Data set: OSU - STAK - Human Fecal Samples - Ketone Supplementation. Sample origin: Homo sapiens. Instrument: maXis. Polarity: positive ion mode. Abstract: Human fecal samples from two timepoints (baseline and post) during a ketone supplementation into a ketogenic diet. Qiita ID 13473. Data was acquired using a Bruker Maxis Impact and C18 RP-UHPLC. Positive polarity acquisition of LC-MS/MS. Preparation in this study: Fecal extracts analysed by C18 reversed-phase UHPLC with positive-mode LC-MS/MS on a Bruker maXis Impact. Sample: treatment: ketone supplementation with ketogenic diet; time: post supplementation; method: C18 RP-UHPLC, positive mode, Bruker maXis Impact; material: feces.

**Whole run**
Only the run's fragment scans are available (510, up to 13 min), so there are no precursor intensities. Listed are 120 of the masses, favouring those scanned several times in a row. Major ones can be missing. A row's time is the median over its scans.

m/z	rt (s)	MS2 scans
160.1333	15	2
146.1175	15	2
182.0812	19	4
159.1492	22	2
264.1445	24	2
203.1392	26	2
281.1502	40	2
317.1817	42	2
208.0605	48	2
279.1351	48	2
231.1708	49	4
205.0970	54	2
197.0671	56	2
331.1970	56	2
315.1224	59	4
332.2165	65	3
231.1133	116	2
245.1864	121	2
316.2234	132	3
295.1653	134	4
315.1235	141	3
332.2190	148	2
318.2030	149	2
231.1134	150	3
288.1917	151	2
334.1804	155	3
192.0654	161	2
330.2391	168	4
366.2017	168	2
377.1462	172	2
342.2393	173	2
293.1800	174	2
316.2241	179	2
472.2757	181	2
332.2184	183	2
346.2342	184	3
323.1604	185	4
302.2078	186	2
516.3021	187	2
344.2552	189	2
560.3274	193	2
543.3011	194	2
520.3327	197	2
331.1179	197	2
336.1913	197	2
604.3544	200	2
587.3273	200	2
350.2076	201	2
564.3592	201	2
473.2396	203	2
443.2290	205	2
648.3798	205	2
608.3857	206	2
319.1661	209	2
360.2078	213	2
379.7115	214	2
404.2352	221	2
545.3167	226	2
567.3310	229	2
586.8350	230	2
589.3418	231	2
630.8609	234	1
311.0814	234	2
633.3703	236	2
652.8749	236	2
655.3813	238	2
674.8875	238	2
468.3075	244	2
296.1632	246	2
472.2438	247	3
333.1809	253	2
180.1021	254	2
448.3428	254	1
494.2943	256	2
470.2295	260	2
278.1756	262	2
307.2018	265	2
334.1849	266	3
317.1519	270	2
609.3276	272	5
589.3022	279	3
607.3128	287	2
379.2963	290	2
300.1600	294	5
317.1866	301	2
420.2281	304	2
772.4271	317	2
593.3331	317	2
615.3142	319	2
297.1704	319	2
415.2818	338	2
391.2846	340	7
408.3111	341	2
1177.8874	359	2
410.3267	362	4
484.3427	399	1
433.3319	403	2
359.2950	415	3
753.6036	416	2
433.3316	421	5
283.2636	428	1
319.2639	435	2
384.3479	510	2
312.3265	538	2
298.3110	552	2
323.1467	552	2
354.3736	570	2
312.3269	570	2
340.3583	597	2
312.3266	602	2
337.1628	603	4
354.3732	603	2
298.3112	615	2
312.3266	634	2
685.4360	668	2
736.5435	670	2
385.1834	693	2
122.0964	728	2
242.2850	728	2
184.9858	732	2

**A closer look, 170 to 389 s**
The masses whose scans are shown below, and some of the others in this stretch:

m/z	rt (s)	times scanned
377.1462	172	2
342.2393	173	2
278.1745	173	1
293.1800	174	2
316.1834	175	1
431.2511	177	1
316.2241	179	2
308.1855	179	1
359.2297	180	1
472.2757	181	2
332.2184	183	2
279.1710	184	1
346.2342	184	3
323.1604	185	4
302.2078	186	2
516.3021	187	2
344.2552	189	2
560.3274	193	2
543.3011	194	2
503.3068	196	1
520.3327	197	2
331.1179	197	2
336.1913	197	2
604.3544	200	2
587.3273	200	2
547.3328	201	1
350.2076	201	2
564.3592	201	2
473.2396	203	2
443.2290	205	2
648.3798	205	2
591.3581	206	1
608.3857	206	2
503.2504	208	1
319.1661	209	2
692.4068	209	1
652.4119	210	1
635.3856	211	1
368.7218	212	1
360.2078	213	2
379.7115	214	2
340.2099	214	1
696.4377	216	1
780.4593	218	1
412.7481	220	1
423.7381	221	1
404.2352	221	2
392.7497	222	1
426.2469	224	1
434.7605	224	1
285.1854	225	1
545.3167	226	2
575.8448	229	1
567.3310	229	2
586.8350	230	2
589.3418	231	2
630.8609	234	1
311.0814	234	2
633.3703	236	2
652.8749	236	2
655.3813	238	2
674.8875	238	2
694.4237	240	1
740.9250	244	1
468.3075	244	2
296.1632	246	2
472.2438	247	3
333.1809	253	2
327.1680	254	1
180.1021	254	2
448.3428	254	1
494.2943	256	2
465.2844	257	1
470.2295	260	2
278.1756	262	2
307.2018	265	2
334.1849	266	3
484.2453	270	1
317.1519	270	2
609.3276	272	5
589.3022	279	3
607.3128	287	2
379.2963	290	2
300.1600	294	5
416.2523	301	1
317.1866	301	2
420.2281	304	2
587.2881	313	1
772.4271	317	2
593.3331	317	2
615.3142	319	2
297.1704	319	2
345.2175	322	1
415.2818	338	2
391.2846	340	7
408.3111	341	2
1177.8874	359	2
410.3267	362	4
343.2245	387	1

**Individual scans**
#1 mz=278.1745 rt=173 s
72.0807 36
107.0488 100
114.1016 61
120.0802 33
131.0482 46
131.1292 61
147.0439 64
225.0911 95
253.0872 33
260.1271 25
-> Best ion formula, uncertain: C16H24NO3+. This scan alone may not settle the call. Estimated probability 0.90.
Assigned peaks:
  72.0807 C4H10N+
  107.0488 C7H7O+
  120.0802 C8H10N+
  131.0482 C9H7O+
  147.0439 C9H7O2+
Chance of each structure for C16H23NO3 [M+H]+:
  2-(2,4-dimethylpentanoylamino)-3-phenylpropanoic acid, CC(C)CC(C)C(=O)NC(Cc1ccccc1)C(=O)O (0.19)
  CCC(C)C(C)C(=O)NC(Cc1ccccc1)C(=O)O (0.05)
  Phe-C7:0, CCCCCCC(=O)NC(Cc1ccccc1)C(=O)O (0.04)
  something else (0.72)

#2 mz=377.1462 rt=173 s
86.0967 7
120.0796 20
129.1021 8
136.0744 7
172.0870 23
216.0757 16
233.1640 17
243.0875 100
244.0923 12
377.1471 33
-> Likely Riboflavin, Cc1cc2nc3c(=O)[nH]c(=O)nc-3n(CC(O)C(O)C(O)CO)c2cc1C (C17H20N4O6, [M+H]+). Estimated probability 0.87. Class: Pteridines and derivatives.
Assigned peaks:
  86.0967 C5H12N+
  120.0796 C8H10N+
  129.1021 C6H13N2O+
  172.0870 C10H10N3+
  216.0757 C11H10N3O2+
  233.1640 C14H21N2O+
  243.0875 C12H11N4O2+ from *n1c2nc(=O)[nH]c(=O)c-2nc2cc(C)c(C)cc21
  377.1471 C17H21N4O6+ precursor
Chance of each structure for C17H20N4O6 [M+H]+:
  Riboflavin, Cc1cc2nc3c(=O)[nH]c(=O)nc-3n(CC(O)C(O)C(O)CO)c2cc1C (0.87)
  something else (0.13)

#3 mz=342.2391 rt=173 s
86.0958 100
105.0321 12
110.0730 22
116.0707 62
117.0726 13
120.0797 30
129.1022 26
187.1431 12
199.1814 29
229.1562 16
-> Likely formula C17H31N3O4 ([M+H]+, ion C17H32N3O4+). Estimated probability 0.92.
Assigned peaks:
  86.0958 C5H12N+
  105.0321 C5H3N3+•
  116.0707 C5H10NO2+
  120.0797 C8H10N+
  129.1022 C6H13N2O+
  187.1431 C9H19N2O2+
  199.1814 C11H23N2O+
  229.1562 C14H19N3+•

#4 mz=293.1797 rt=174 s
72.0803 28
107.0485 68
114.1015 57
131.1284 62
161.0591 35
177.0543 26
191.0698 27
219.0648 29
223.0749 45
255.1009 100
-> Small ions: 131.1284 C5H15N4+, 114.1015 C5H12N3+, 72.0803 C4H10N+.

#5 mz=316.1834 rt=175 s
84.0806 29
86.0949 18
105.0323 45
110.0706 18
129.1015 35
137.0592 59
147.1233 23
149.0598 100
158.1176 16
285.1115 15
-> Small ions: 158.1176 C8H16NO2+, 147.1233 C5H15N4O+, 110.0706 C5H8N3+, 84.0806 C5H10N+. Commonly read as 110.0706 (histidine immonium), 84.0806 (lysine or pipecolate immonium), though other structures fit.

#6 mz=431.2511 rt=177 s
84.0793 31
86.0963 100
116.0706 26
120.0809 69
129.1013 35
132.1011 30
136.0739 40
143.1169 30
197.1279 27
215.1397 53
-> Small ions: 120.0809 C8H10N+, 116.0706 C5H10NO2+, 86.0963 C5H12N+. Commonly read as 120.0809 (phenylalanine immonium), 86.0963 (leucine or isoleucine immonium), though other structures fit.

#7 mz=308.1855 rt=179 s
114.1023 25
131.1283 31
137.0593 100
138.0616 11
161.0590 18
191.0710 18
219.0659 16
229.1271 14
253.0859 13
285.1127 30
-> Small ions: 131.1283 C5H15N4+.

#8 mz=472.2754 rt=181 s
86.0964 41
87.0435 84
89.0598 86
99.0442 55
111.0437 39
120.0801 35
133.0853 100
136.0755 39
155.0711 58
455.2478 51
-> Ion formula C20H42NO11+; adduct and structure open. Estimated probability 0.97.
Assigned peaks:
  87.0435 C4H7O2+
  89.0598 C4H9O2+
  99.0442 C5H7O2+
  111.0437 C6H7O2+
  133.0853 C6H13O3+
  455.2478 C20H39O11+

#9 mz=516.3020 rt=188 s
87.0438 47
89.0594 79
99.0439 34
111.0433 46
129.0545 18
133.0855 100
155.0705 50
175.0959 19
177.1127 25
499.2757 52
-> Likely formula C22H42O12 ([M+NH4]+, ion C22H46NO12+). Estimated probability 0.91.
Assigned peaks:
  87.0438 C4H7O2+
  89.0594 C4H9O2+
  99.0439 C5H7O2+
  111.0433 C6H7O2+
  129.0545 C6H9O3+
  133.0855 C6H13O3+
  155.0705 C8H11O3+
  175.0959 C8H15O4+
  177.1127 C8H17O4+
  499.2757 C22H43O12+
Chance of each structure for C22H42O12 [M+NH4]+:
  OCCOCCOCCOCCOC1COC2C(OCCOCCOCCOCCO)COC12 (0.35)
  O=C(CCCCC(=O)OCCOCCOCCOCCO)OCCOCCOCCOCCO (0.16)
  something else (0.49)

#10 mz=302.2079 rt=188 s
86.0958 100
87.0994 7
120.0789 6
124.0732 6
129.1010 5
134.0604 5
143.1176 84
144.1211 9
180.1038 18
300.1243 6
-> Likely formula C14H27N3O4 ([M+H]+, ion C14H28N3O4+). Estimated probability 0.95.
Assigned peaks:
  86.0958 C5H12N+
  129.1010 C6H13N2O+
  134.0604 C8H8NO+
  143.1176 C7H15N2O+
Chance of each structure for C14H27N3O4 [M+H]+:
  Gly-Ile-Ile, CCC(C)C(NC(=O)C(NC(=O)CN)C(C)CC)C(=O)O (0.07)
  Gly-Leu-Ile, CCC(C)C(NC(=O)C(CC(C)C)NC(=O)CN)C(=O)O (0.04)
  Gly-Ile-Leu, CCC(C)C(NC(=O)CN)C(=O)NC(CC(C)C)C(=O)O (0.03)
  something else (0.86)

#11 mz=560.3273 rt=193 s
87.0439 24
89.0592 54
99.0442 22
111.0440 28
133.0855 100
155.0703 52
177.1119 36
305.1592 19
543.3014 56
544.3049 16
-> Likely formula C24H46O13 ([M+NH4]+, ion C24H50NO13+). Estimated probability 0.98.
Assigned peaks:
  87.0439 C4H7O2+
  89.0592 C4H9O2+
  99.0442 C5H7O2+
  111.0440 C6H7O2+
  133.0855 C6H13O3+
  155.0703 C8H11O3+
  177.1119 C8H17O4+
  305.1592 C14H25O7+
  543.3014 C24H47O13+

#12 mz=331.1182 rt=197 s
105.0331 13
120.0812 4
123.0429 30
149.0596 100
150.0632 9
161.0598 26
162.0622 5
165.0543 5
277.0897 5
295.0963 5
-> Likely formula C18H18O6 ([M+H]+, ion C18H19O6+). Estimated probability 0.94. Class: Furanoid lignans.
Assigned peaks:
  105.0331 C7H5O+
  123.0429 C7H7O2+
  149.0596 C9H9O2+
  161.0598 C10H9O2+
  165.0543 C9H9O3+
  295.0963 C18H15O4+
Chance of each structure for C18H18O6 [M+H]+:
  3,4-bis[(3,4-dihydroxyphenyl)methyl]oxolan-2-one, O=C1OCC(Cc2ccc(O)c(O)c2)C1Cc1ccc(O)c(O)c1 (0.13)
  O=C1OCC(Cc2cc(O)cc(O)c2)C1Cc1cc(O)cc(O)c1 (in silico) (0.06)
  something else (0.81)

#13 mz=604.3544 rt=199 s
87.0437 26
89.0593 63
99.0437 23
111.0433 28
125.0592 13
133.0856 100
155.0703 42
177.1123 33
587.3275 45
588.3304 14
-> Likely formula C26H50O14 ([M+NH4]+, ion C26H54NO14+). Estimated probability 0.95.
Assigned peaks:
  87.0437 C4H7O2+
  89.0593 C4H9O2+
  99.0437 C5H7O2+
  111.0433 C6H7O2+
  125.0592 C7H9O2+
  133.0856 C6H13O3+
  155.0703 C8H11O3+
  177.1123 C8H17O4+
  587.3275 C26H51O14+

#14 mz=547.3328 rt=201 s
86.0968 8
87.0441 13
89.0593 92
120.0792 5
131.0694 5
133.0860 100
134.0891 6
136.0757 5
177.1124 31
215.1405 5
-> Likely dodecaethylene glycol, OCCOCCOCCOCCOCCOCCOCCOCCOCCOCCOCCOCCO (C24H50O13, [M+H]+). Estimated probability 0.81. Class: Organooxygen compounds.
Assigned peaks:
  87.0441 C4H7O2+
  89.0593 C4H9O2+ from *CCOCCO
  131.0694 C6H11O3+
  133.0860 C6H13O3+ from *CCOCCOCCO
  177.1124 C8H17O4+ from *CCOCCOCCOCCO
Chance of each structure for C24H50O13 [M+H]+:
  dodecaethylene glycol, OCCOCCOCCOCCOCCOCCOCCOCCOCCOCCOCCOCCO (0.81)
  something else (0.19)

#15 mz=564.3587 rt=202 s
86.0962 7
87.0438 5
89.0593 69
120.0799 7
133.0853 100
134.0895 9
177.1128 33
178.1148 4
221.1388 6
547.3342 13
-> Appears at about the same time as scan 14, and together they fit one molecule, C24H50O13, as [M+H]+ there and [M+NH4]+ here. The ion is then C24H54NO13+.
Assigned peaks:
  87.0438 C4H7O2+
  89.0593 C4H9O2+
  133.0853 C6H13O3+
  177.1128 C8H17O4+
  221.1388 C10H21O5+
  547.3342 C24H51O13+

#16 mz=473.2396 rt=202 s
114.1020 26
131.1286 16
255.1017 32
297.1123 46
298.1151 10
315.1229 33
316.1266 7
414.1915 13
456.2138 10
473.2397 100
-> Ranked ion formulas (unconfirmed): C24H33N4O6+ 0.71. If C24H33N4O6+: assigned product ions: 456.2138 C24H30N3O6+, 414.1915 C23H28NO6+, 315.1229 C18H19O5+, 297.1123 C18H17O4+, 255.1017 C16H15O3+, 131.1286 C5H15N4+, 114.1020 C5H12N3+. Mass differences fit NH3 to 456.2138.

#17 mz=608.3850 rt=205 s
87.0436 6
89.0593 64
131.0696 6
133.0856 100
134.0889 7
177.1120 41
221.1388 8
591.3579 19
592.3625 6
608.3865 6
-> Level 2: HO-PEG13-OH | C26H54O14 | [M+NH4]+ | OCCOCCOCCOCCOCCOCCOCCOCCOCCOCCOCCOCCOCCO Isomers are not excluded.
Assigned peaks:
  87.0436 C4H7O2+
  89.0593 C4H9O2+ from *CCOCCO
  133.0856 C6H13O3+ from *CCOCCOCCO
  177.1120 C8H17O4+ from *CCOCCOCCOCCO
  221.1388 C10H21O5+ from *CCOCCOCCOCCOCCO
  608.3865 C26H58NO14+ precursor

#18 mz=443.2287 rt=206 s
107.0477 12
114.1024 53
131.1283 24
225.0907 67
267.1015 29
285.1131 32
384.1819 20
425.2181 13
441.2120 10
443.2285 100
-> Likely formula C23H30N4O5 ([M+H]+, ion C23H31N4O5+). Estimated probability 0.90.
Assigned peaks:
  107.0477 C5H5N3+•
  114.1024 C5H12N3+
  131.1283 C5H15N4+
  225.0907 C15H13O2+
  267.1015 C17H15O3+
  285.1131 C17H17O4+
  384.1819 C22H26NO5+
  425.2181 C23H29N4O4+
  443.2285 C23H31N4O5+ precursor

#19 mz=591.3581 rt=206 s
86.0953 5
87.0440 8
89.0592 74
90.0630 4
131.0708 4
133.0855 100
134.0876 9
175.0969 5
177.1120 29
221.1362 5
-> Appears at about the same time as scan 17, and the two masses fit one molecule, C26H54O14, as [M+NH4]+ there and [M+H]+ here. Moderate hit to HO-PEG13-OH, OCCOCCOCCOCCOCCOCCOCCOCCOCCOCCOCCOCCOCCO; C26H54O14 as [M+H]+. The formula is firmer than the structure.
Assigned peaks:
  87.0440 C4H7O2+
  89.0592 C4H9O2+
  131.0708 C6H11O3+
  133.0855 C6H13O3+
  175.0969 C8H15O4+
  177.1120 C8H17O4+

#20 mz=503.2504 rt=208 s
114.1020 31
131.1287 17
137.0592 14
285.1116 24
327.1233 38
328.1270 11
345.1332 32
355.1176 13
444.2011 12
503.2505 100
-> Likely formula C25H34N4O7 ([M+H]+, ion C25H35N4O7+). Estimated probability 0.73.
Assigned peaks:
  114.1020 C5H12N3+
  131.1287 C5H15N4+
  137.0592 C8H9O2+
  285.1116 C17H17O4+
  327.1233 C19H19O5+
  345.1332 C19H21O6+
  355.1176 C20H19O6+
  444.2011 C24H30NO7+
  503.2505 C25H35N4O7+ precursor

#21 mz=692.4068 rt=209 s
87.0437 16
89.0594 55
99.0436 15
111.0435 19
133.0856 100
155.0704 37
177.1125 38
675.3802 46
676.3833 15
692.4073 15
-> Likely formula C30H58O16 ([M+NH4]+, ion C30H62NO16+). Estimated probability 0.92.
Assigned peaks:
  87.0437 C4H7O2+
  89.0594 C4H9O2+
  99.0436 C5H7O2+
  111.0435 C6H7O2+
  133.0856 C6H13O3+
  155.0704 C8H11O3+
  177.1125 C8H17O4+
  675.3802 C30H59O16+
  692.4073 C30H62NO16+ precursor
Chance of each structure for C30H58O16 [M+NH4]+:
  OCCOCCOCCOCCOCCOCCOC1COC2C(OCCOCCOCCOCCOCCOCCO)COC12 (in silico) (0.08)
  O=C(O)CCCCC(=O)OCCOCCOCCOCCOCCOCCOCCOCCOCCOCCOCCOCCO (0.04)
  O=C(CCCCC(=O)OCCOCCOCCOCCOCCOCCO)OCCOCCOCCOCCOCCOCCO (in silico) (0.03)
  something else (0.85)

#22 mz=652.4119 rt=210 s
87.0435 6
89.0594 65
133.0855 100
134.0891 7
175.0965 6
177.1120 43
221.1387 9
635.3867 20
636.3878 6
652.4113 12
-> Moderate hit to HO-PEG14-OH, OCCOCCOCCOCCOCCOCCOCCOCCOCCOCCOCCOCCOCCOCCO; C28H58O15 as [M+NH4]+. The formula is firmer than the structure.
Assigned peaks:
  87.0435 C4H7O2+
  89.0594 C4H9O2+
  133.0855 C6H13O3+
  175.0965 C8H15O4+
  177.1120 C8H17O4+
  221.1387 C10H21O5+
  635.3867 C28H59O15+
  652.4113 C28H62NO15+ precursor

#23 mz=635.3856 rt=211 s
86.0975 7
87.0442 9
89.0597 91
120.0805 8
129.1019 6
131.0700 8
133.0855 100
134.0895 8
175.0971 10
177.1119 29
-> Elutes with scan 22, and together they fit one molecule, C28H58O15, as [M+NH4]+ there and [M+H]+ here. [M+H]+ of C28H58O15; best candidate, uncertain: HO-PEG14-OH, OCCOCCOCCOCCOCCOCCOCCOCCOCCOCCOCCOCCOCCOCCO. Estimated probability 0.62. Class: Organooxygen compounds.
Assigned peaks:
  87.0442 C4H7O2+
  89.0597 C4H9O2+
  131.0700 C6H11O3+
  133.0855 C6H13O3+
  175.0971 C8H15O4+
  177.1119 C8H17O4+
Chance of each structure for C28H58O15 [M+H]+:
  HO-PEG14-OH, OCCOCCOCCOCCOCCOCCOCCOCCOCCOCCOCCOCCOCCOCCO (0.62)
  something else (0.38)

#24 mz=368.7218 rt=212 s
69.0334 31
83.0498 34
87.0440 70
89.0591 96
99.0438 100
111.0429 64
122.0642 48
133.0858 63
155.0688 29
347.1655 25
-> Small ions: 89.0591 C4H9O2+, 87.0440 C4H7O2+, 83.0498 C5H7O+. Commonly read as 89.0591 (polyethylene glycol unit), though other structures fit.

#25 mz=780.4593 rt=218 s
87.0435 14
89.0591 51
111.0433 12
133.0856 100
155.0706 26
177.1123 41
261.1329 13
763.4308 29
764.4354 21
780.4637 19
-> Mass differences fit NH3 to 763.4308. Small ions: 155.0706 C8H11O3+, 89.0591 C4H9O2+, 87.0435 C4H7O2+. Commonly read as 89.0591 (polyethylene glycol unit), though other structures fit.

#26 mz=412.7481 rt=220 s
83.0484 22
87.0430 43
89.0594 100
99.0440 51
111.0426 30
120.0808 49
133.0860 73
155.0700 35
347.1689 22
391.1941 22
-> Small ions: 133.0860 C6H13O3+, 120.0808 C8H10N+, 89.0594 C4H9O2+, 87.0430 C4H7O2+. Commonly read as 133.0860 (polyethylene glycol unit), 120.0808 (phenylalanine immonium), 89.0594 (polyethylene glycol unit), though other structures fit.

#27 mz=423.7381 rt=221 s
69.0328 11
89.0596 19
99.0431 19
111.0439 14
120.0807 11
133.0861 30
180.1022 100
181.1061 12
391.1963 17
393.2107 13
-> Small ions: 133.0861 C6H13O3+, 120.0807 C8H10N+, 89.0596 C4H9O2+. Commonly read as 133.0861 (polyethylene glycol unit), 89.0596 (polyethylene glycol unit), though other structures fit.

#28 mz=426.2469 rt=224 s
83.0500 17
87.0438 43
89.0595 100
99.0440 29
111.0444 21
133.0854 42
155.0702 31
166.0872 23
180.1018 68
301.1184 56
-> Small ions: 155.0702 C8H11O3+, 111.0444 C6H7O2+, 89.0595 C4H9O2+, 87.0438 C4H7O2+. Commonly read as 89.0595 (polyethylene glycol unit), though other structures fit.

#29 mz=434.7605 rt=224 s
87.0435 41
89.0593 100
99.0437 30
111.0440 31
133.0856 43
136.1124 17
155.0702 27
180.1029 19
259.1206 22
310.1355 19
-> Small ions: 155.0702 C8H11O3+, 136.1124 C9H14N+, 89.0593 C4H9O2+, 87.0435 C4H7O2+. Commonly read as 89.0593 (polyethylene glycol unit), though other structures fit.

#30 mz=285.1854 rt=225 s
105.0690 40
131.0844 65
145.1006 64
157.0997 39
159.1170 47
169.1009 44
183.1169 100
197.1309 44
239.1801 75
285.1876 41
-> Ion formula C19H25O2+; adduct and structure open. Estimated probability 0.99.
Assigned peaks:
  105.0690 C8H9+
  131.0844 C10H11+
  145.1006 C11H13+
  159.1170 C12H15+
  169.1009 C13H13+
  183.1169 C14H15+
  197.1309 C15H17+
  239.1801 C18H23+
  285.1876 C19H25O2+ precursor

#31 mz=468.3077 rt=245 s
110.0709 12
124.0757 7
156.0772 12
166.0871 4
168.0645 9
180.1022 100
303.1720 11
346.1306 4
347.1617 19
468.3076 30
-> Best ion formula, uncertain: C24H42N3O6+. Estimated probability 0.77.
Assigned peaks:
  110.0709 C5H8N3+
  124.0757 C7H10NO+
  156.0772 C6H10N3O2+
  168.0645 C8H10NO3+
  180.1022 C10H14NO2+
  468.3076 C24H42N3O6+ precursor

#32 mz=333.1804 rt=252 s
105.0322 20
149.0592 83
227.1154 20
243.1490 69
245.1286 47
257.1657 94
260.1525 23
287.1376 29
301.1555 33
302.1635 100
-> Likely formula C18H24N2O4 ([M+H]+, ion C18H25N2O4+). Estimated probability 0.88.
Assigned peaks:
  149.0592 C9H9O2+
  227.1154 C11H17NO4+•
  243.1490 C15H19N2O+
  245.1286 C14H17N2O2+
  257.1657 C16H21N2O+
  260.1525 C15H20N2O2+•
  287.1376 C16H19N2O3+
  301.1555 C17H21N2O3+
  302.1635 C17H22N2O3+•

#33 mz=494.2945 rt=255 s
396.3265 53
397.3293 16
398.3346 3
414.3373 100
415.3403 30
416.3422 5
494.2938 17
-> Likely formula C27H43NO5S ([M+H]+, ion C27H44NO5S+). Estimated probability 0.81.
Assigned peaks:
  396.3265 C27H42NO+
  414.3373 C27H44NO2+
  494.2938 C27H44NO5S+ precursor

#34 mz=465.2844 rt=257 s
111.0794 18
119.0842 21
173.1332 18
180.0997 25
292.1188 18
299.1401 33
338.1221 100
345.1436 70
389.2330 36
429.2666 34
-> Best ion formula, uncertain: C26H41O7+. Some main peaks are unassigned, so the spectrum may be mixed.

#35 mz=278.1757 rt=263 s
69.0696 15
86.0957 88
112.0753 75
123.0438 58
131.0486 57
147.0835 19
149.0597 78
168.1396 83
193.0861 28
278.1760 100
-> Likely O=C(CCCCc1ccc(O)c(O)c1)N1CCCCC1 (C16H23NO3, [M+H]+). Estimated probability 0.75. Class: Piperidines.
Assigned peaks:
  69.0696 C5H9+
  86.0957 C5H12N+ from *N1CCCCC1
  112.0753 C6H10NO+ from *C(=O)N1CCCCC1
  123.0438 C7H7O2+ from *Cc1ccc(O)c(O)c1
  131.0486 C9H7O+
  149.0597 C9H9O2+
  193.0861 C11H13O3+ from *C(=O)CCCCc1ccc(O)c(O)c1
  278.1760 C16H24NO3+ precursor
Chance of each structure for C16H23NO3 [M+H]+:
  O=C(CCCCc1ccc(O)c(O)c1)N1CCCCC1 (0.75)
  something else (0.25)

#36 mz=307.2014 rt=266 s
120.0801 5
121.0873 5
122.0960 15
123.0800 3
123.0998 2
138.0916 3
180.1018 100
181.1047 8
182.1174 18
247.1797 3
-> Best ion formula, uncertain: C17H27N2O3+. Another ion of the same compound would help confirm this. Estimated probability 0.52.
Assigned peaks:
  120.0801 C8H10N+
  122.0960 C8H12N+
  180.1018 C10H14NO2+
  182.1174 C10H16NO2+

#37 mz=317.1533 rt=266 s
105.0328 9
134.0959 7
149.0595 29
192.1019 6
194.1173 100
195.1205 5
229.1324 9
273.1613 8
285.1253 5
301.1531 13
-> Ranked ion formulas (unconfirmed): C14H25N2O4S+ 0.20. Small ions: 134.0959 C9H12N+.

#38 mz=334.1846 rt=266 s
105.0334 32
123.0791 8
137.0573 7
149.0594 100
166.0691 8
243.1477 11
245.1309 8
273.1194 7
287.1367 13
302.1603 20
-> Not annotated.

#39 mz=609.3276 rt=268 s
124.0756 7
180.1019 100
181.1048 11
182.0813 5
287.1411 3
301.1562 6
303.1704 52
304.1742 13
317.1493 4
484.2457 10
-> Likely formula C33H44N4O7 ([M+H]+, ion C33H45N4O7+). Estimated probability 0.87. Class: Tetrapyrroles and derivatives.
Assigned peaks:
  124.0756 C7H10NO+
  180.1019 C10H14NO2+
  182.0813 C9H12NO3+
  303.1704 C17H23N2O3+

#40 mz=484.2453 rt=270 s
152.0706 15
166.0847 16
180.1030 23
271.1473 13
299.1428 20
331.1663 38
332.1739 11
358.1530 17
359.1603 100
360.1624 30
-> Best ion formula, uncertain: C26H34N3O6+. Estimated probability 0.66.
Assigned peaks:
  152.0706 C8H10NO2+
  271.1473 C21H19+
  331.1663 C18H23N2O4+
  332.1739 C21H22N3O+
  358.1530 C19H22N2O5+•
  359.1603 C19H23N2O5+

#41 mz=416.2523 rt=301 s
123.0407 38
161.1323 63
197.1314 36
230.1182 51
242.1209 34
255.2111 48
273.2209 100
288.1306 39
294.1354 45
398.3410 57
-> Small ions: 161.1323 C12H17+.

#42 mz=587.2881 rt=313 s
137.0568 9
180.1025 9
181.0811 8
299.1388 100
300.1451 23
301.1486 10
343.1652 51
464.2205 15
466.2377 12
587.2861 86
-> Best ion formula, uncertain: C33H39N4O6+. Estimated probability 0.52.
Assigned peaks:
  180.1025 C10H14NO2+
  181.0811 C5H13N2O5+
  299.1388 C17H19N2O3+
  343.1652 C19H23N2O4+
  464.2205 C31H30NO3+
  466.2377 C31H32NO3+

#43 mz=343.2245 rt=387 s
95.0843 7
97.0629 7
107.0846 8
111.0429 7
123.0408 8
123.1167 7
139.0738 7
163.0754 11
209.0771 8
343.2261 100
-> Best ion formula, uncertain: C20H32NaO3+. Estimated probability 0.77.
Assigned peaks:
  95.0843 C7H11+
  97.0629 C4H10NaO+
  107.0846 C8H11+
  111.0429 C6H7O2+
  123.0408 C5H8NaO2+
  123.1167 C9H15+
  163.0754 C10H11O2+
  343.2261 C20H32NaO3+ precursor
Chance of each structure for C20H32O3 [M+Na]+:
  4-tridecoxybenzoic acid, CCCCCCCCCCCCCOc1ccc(C(=O)O)cc1 (0.08)
  tridecyl 2-hydroxybenzoate, CCCCCCCCCCCCCOC(=O)c1ccccc1O (0.07)
  2-(4-dodecoxyphenyl)acetic acid, CCCCCCCCCCCCOc1ccc(CC(=O)O)cc1 (0.06)
  something else (0.79)

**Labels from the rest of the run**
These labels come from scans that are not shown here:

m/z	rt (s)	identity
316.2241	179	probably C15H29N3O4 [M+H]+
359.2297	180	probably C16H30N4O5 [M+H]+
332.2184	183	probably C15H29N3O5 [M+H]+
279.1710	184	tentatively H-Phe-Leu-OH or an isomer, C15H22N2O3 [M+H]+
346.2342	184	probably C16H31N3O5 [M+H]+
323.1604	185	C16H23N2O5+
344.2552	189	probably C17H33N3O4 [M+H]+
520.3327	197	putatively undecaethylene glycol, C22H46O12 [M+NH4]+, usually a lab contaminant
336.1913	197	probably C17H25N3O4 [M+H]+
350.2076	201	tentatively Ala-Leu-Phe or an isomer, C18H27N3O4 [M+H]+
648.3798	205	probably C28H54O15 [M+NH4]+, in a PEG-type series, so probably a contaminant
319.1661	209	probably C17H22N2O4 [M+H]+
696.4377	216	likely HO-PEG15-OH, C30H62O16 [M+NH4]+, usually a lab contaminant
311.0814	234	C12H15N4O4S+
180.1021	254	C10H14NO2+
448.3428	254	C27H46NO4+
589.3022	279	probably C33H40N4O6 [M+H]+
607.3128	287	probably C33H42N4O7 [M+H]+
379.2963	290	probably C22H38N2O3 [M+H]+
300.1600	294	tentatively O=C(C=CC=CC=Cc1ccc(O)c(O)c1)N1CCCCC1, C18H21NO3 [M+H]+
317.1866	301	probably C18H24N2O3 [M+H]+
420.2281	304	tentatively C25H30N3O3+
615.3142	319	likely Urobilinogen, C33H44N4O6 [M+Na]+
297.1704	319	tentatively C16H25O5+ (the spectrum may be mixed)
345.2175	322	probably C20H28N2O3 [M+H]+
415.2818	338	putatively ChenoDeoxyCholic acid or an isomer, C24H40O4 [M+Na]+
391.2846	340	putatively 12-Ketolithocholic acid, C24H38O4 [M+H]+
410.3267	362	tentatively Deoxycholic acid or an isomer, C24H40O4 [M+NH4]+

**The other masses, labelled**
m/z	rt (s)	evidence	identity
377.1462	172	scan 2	likely Riboflavin, C17H20N4O6 [M+H]+
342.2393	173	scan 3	probably C17H31N3O4 [M+H]+
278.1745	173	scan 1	tentatively C16H24NO3+
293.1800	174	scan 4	unknown
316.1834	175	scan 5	unknown
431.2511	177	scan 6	unknown
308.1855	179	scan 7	unknown
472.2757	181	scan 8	C20H42NO11+, in a PEG-type series, so probably a contaminant
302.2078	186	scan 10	probably C14H27N3O4 [M+H]+
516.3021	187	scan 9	probably C22H42O12 [M+NH4]+, in a PEG-type series, so probably a contaminant
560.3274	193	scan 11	probably C24H46O13 [M+NH4]+, in a PEG-type series, so probably a contaminant
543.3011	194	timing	probably [M+H]+ of the molecule that gives 560.3274 (C24H46O13), in a PEG-type series, so probably a contaminant
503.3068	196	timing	probably [M+H]+ of the molecule that gives 520.3327 (putatively undecaethylene glycol), usually a lab contaminant
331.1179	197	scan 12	probably C18H18O6 [M+H]+
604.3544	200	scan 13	probably C26H50O14 [M+NH4]+, in a PEG-type series, so probably a contaminant
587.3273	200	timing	probably [M+H]+ of the molecule that gives 604.3544 (C26H50O14), in a PEG-type series, so probably a contaminant
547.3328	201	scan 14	likely dodecaethylene glycol, C24H50O13 [M+H]+, usually a lab contaminant
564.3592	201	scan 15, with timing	probably [M+NH4]+ of the molecule that gives 547.3328 (likely dodecaethylene glycol), usually a lab contaminant
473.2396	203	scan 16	unknown
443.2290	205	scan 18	probably C23H30N4O5 [M+H]+
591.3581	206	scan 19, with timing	probably [M+H]+ of the molecule that gives 608.3857 (putatively HO-PEG13-OH), usually a lab contaminant
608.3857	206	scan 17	putatively HO-PEG13-OH, C26H54O14 [M+NH4]+, usually a lab contaminant
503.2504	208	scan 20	probably C25H34N4O7 [M+H]+
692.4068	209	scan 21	probably C30H58O16 [M+NH4]+, in a PEG-type series, so probably a contaminant
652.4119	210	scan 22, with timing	probably [M+NH4]+ of the molecule that gives 635.3856 (tentatively HO-PEG14-OH), usually a lab contaminant
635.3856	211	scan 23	tentatively HO-PEG14-OH, C28H58O15 [M+H]+, usually a lab contaminant
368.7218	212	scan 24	unknown
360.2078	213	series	likely an ethoxylated polymer, in a series with steps of C2H4O
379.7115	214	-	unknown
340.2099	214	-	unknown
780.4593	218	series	likely an ethoxylated polymer, in a series with steps of C2H4O
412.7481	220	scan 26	unknown
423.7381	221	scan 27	unknown
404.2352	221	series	likely an ethoxylated polymer, in a series with steps of C2H4O
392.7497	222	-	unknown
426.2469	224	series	likely an ethoxylated polymer, in a series with steps of C2H4O
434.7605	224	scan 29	unknown
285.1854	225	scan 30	C19H25O2+
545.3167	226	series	likely an ethoxylated polymer, in a series with steps of C2H4O
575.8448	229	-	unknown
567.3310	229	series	likely an ethoxylated polymer, in a series with steps of C2H4O
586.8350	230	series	likely an ethoxylated polymer, in a series with steps of C2H4O
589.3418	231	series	likely an ethoxylated polymer, in a series with steps of C2H4O
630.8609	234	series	likely an ethoxylated polymer, in a series with steps of C2H4O
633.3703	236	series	likely an ethoxylated polymer, in a series with steps of C2H4O
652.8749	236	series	likely an ethoxylated polymer, in a series with steps of C2H4O
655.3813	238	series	likely an ethoxylated polymer, in a series with steps of C2H4O
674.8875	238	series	likely an ethoxylated polymer, in a series with steps of C2H4O
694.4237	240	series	likely an ethoxylated polymer, in a series with steps of C2H4O
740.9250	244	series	likely an ethoxylated polymer, in a series with steps of C2H4O
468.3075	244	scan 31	tentatively C24H42N3O6+
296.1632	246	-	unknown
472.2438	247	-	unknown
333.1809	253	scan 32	probably C18H24N2O4 [M+H]+
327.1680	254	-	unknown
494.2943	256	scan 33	probably C27H43NO5S [M+H]+
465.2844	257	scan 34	tentatively C26H41O7+ (the spectrum may be mixed)
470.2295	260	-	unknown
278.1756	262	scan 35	likely O=C(CCCCc1ccc(O)c(O)c1)N1CCCCC1, C16H23NO3 [M+H]+
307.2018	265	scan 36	tentatively C17H27N2O3+
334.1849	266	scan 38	unknown
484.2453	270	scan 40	tentatively C26H34N3O6+
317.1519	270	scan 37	unknown
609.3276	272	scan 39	probably C33H44N4O7 [M+H]+
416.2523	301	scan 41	unknown
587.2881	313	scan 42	tentatively C33H39N4O6+
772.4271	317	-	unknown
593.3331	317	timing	probably [M+H]+ of the molecule that gives 615.3142 (likely Urobilinogen)
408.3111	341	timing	probably [M+NH4]+ of the molecule that gives 391.2846 (putatively 12-Ketolithocholic acid)
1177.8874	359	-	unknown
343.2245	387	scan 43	tentatively C20H32NaO3+

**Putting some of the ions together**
- At 193 s, 2 masses probably come from one molecule, C24H46O13, in a PEG-type series, so probably a contaminant: 560.3274 [M+NH4]+ and 543.3011 [M+H]+.
- At 197 s, 2 masses probably come from one molecule, putatively undecaethylene glycol (C22H46O12), usually a lab contaminant: 520.3327 [M+NH4]+ and 503.3068 [M+H]+.
- At 200 s, 2 masses probably come from one molecule, C26H50O14, in a PEG-type series, so probably a contaminant: 604.3544 [M+NH4]+ and 587.3273 [M+H]+.
- At 201 s, 2 masses probably come from one molecule, likely dodecaethylene glycol (C24H50O13), usually a lab contaminant: 547.3328 [M+H]+ and 564.3592 [M+NH4]+.
- At 206 s, 2 masses probably come from one molecule, putatively HO-PEG13-OH (C26H54O14), usually a lab contaminant: 608.3857 [M+NH4]+ and 591.3581 [M+H]+.
- At 211 s, 2 masses probably come from one molecule, tentatively HO-PEG14-OH (C28H58O15), usually a lab contaminant: 635.3856 [M+H]+ and 652.4119 [M+NH4]+.
- At 319 s, 2 masses probably come from one molecule, likely Urobilinogen (C33H44N4O6): 615.3142 [M+Na]+ and 593.3331 [M+H]+.
- At 340 s, 2 masses probably come from one molecule, putatively 12-Ketolithocholic acid (C24H38O4): 391.2846 [M+H]+ and 408.3111 [M+NH4]+.